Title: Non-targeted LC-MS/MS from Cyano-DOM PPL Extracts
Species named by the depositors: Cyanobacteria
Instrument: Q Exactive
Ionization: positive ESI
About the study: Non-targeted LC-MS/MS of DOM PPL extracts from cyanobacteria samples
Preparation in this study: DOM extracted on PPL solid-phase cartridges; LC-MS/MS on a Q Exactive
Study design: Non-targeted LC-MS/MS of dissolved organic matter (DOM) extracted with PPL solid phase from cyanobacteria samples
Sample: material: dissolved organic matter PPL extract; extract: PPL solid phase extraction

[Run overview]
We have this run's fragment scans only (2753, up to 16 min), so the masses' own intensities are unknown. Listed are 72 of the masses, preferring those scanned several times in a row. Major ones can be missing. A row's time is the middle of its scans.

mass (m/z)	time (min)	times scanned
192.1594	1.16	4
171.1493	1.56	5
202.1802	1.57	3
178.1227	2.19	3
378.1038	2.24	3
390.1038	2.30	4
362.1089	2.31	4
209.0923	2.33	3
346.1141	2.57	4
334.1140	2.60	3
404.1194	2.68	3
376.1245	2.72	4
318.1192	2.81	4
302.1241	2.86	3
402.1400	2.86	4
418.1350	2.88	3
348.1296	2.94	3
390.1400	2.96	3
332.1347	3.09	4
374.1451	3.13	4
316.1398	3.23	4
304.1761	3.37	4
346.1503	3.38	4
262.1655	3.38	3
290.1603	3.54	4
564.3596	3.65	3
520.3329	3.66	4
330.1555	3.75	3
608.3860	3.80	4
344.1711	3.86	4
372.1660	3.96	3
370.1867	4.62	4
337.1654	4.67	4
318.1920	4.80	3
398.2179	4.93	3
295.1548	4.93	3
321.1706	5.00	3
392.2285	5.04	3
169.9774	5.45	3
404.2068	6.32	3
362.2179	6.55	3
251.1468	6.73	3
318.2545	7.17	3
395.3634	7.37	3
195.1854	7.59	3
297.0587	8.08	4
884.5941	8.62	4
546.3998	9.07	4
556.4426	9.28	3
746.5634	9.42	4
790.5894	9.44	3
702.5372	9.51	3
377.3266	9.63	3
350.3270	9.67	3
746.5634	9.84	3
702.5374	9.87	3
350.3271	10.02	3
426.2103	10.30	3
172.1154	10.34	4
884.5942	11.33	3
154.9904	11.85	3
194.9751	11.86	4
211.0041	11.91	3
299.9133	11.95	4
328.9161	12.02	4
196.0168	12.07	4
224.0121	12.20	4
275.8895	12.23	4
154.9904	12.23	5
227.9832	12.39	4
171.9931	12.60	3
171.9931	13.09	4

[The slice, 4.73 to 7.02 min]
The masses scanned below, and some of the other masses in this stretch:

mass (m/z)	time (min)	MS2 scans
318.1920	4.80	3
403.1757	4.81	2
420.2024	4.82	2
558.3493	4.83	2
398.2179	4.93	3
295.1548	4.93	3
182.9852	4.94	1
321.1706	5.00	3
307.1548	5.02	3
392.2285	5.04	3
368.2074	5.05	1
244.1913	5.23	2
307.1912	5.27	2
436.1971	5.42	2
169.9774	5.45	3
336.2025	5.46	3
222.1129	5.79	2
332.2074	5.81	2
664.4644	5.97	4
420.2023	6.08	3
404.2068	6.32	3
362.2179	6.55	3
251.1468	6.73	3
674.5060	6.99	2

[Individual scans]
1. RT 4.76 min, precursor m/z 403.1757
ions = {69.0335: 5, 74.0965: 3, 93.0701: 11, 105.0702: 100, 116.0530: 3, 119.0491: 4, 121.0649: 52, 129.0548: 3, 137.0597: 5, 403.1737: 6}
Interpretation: Ion C22H27O7+, likely [M+H]+ of C22H26O7; structure open. Estimated probability 0.81.
Assigned peaks:
  m/z 69.0335 C4H5O+
  m/z 93.0701 C7H9+
  m/z 105.0702 C8H9+
  m/z 121.0649 C8H9O+
  m/z 137.0597 C8H9O2+
  m/z 403.1737 C22H27O7+ precursor
Possible structures for C22H26O7 [M+H]+ (probability):
  Cc1ccc(C2OC3COC(c4ccc(CO)cc4)OC3C(C(O)CO)O2)cc1 (in silico), p=15%
  not listed, p=85%

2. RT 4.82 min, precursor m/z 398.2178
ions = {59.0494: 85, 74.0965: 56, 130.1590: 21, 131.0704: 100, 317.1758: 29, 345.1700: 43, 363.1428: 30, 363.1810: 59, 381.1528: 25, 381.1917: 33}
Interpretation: Composition C20H32NO7+; not identified further. Estimated probability 0.98.
Assigned peaks:
  m/z 59.0494 C3H7O+
  m/z 131.0704 C6H11O3+
  m/z 317.1758 C19H25O4+
  m/z 345.1700 C20H25O5+ loss of 2 H2O + NH3
  m/z 363.1810 C20H27O6+ loss of H2O + NH3
  m/z 381.1917 C20H29O7+ loss of NH3

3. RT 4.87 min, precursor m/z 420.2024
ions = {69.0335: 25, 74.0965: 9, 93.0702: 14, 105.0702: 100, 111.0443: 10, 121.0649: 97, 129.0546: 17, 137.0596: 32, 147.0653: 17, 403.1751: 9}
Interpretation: Appears at about the same time as scan 1, and together they fit one molecule, C22H26O7, as [M+H]+ there and [M+NH4]+ here. That would make the ion C22H30NO7+.
Assigned peaks:
  m/z 69.0335 C4H5O+
  m/z 93.0702 C7H9+
  m/z 105.0702 C8H9+
  m/z 111.0443 C6H7O2+
  m/z 121.0649 C8H9O+
  m/z 129.0546 C6H9O3+
  m/z 137.0596 C8H9O2+
  m/z 147.0653 C6H11O4+
  m/z 403.1751 C22H27O7+ loss of NH3

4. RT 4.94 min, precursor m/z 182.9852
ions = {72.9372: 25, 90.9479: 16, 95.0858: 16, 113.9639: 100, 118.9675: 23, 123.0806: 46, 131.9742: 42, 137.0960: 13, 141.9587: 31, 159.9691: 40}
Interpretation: Reads as inorganic or metal-containing ion. Estimated probability 0.80.

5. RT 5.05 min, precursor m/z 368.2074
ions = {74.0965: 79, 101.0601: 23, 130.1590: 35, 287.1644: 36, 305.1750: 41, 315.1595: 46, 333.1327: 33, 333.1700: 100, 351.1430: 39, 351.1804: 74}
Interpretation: Composition C19H30NO6+; not identified further. Estimated probability 1.00.
Assigned peaks:
  m/z 101.0601 C5H9O2+
  m/z 287.1644 C18H23O3+
  m/z 305.1750 C18H25O4+ loss of CH5NO2
  m/z 315.1595 C19H23O4+ loss of 2 H2O + NH3
  m/z 333.1700 C19H25O5+ loss of H2O + NH3
  m/z 351.1804 C19H27O6+ loss of NH3

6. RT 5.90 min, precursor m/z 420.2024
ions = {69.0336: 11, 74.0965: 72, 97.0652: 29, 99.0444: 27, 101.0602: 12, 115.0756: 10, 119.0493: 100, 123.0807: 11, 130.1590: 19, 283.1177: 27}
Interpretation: Composition C22H30NO7+; not identified further. Estimated probability 0.92. Class: Benzene and substituted derivatives.
Assigned peaks:
  m/z 69.0336 C4H5O+
  m/z 97.0652 C6H9O+
  m/z 99.0444 C5H7O2+
  m/z 101.0602 C5H9O2+
  m/z 115.0756 C6H11O2+
  m/z 119.0493 C8H7O+
  m/z 123.0807 C8H11O+
  m/z 283.1177 C14H19O6+ loss of C8H11NO

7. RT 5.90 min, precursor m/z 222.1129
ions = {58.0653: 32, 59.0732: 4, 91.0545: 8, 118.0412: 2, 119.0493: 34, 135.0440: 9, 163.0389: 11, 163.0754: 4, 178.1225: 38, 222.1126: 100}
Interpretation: Composition C12H16NO3+; not identified further. Estimated probability 1.00.
Assigned peaks:
  m/z 58.0653 C3H8N+ loss of C9H8O3
  m/z 91.0545 C7H7+ loss of C5H9NO3
  m/z 119.0493 C8H7O+ loss of C4H9NO2
  m/z 135.0440 C8H7O2+ loss of C4H9NO
  m/z 163.0389 C9H7O3+ loss of C3H9N
  m/z 163.0754 C10H11O2+ loss of C2H5NO
  m/z 178.1225 C11H16NO+ loss of CO2
  m/z 222.1126 C12H16NO3+ precursor
Possible structures for C12H16NO3 [M]+ (probability):
  C[N+](C)(C)CC(=O)c1ccc(C(=O)O)cc1 (in silico), p=9%
  C[N+](C)(C)C(C(=O)O)C(=O)c1ccccc1 (in silico), p=7%
  not listed, p=84%

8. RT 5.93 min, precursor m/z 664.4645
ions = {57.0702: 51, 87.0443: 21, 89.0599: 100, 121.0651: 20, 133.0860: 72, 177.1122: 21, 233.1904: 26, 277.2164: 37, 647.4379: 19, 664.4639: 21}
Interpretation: Composition C34H66NO11+; not identified further. Estimated probability 1.00. Class: Benzene and substituted derivatives.
Assigned peaks:
  m/z 57.0702 C4H9+
  m/z 87.0443 C4H7O2+
  m/z 89.0599 C4H9O2+
  m/z 121.0651 C8H9O+
  m/z 133.0860 C6H13O3+
  m/z 177.1122 C8H17O4+
  m/z 233.1904 C16H25O+
  m/z 277.2164 C18H29O2+
  m/z 647.4379 C34H63O11+ loss of NH3
  m/z 664.4639 C34H66NO11+ precursor

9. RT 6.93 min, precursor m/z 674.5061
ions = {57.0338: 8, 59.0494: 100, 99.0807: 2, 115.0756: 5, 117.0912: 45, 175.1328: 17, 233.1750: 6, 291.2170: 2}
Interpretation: PPG (11), CC(O)COC(C)COC(C)COC(C)COC(C)COC(C)COC(C)COC(C)COC(C)COC(C)COC(C)CO; C33H68O12, [M+NH4]+. No standard was run. Estimated probability 0.94. Class: Organooxygen compounds.
Assigned peaks:
  m/z 57.0338 C3H5O+
  m/z 59.0494 C3H7O+
  m/z 115.0756 C6H11O2+
  m/z 117.0912 C6H13O2+
  m/z 175.1328 C9H19O3+
  m/z 233.1750 C12H25O4+
Possible structures for C33H68O12 [M+NH4]+ (probability):
  PPG (11), CC(O)COC(C)COC(C)COC(C)COC(C)COC(C)COC(C)COC(C)COC(C)COC(C)COC(C)CO, p=94%
  not listed, p=6%

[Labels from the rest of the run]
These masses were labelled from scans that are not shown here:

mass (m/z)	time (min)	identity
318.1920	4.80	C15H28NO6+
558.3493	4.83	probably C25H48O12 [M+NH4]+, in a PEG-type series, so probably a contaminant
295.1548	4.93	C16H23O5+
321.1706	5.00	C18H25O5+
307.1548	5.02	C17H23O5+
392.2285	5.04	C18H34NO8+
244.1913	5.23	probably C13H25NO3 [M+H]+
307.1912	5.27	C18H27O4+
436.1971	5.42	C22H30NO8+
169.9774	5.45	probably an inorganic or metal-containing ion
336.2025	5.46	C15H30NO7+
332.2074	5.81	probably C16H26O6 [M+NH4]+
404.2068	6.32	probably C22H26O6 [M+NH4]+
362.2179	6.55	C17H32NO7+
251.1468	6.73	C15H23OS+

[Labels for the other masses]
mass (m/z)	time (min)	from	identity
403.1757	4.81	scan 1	probably C22H26O7 [M+H]+
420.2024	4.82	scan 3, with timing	probably [M+NH4]+ of the molecule that gives 403.1757 (C22H26O7)
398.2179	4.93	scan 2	C20H32NO7+
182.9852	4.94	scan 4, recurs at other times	probably an inorganic or metal-containing ion (perhaps background, or a peak's tail)
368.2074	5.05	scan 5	C19H30NO6+
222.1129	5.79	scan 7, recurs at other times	C12H16NO3+ (perhaps background, or a peak's tail)
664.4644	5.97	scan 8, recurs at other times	C34H66NO11+ (perhaps background, or a peak's tail)
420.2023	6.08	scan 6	C22H30NO7+
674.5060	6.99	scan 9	PPG (11), C33H68O12 [M+NH4]+, usually a lab contaminant

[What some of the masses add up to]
- At 4.81 min, 2 masses probably come from one molecule, C22H26O7: 403.1757 [M+H]+ and 420.2024 [M+NH4]+.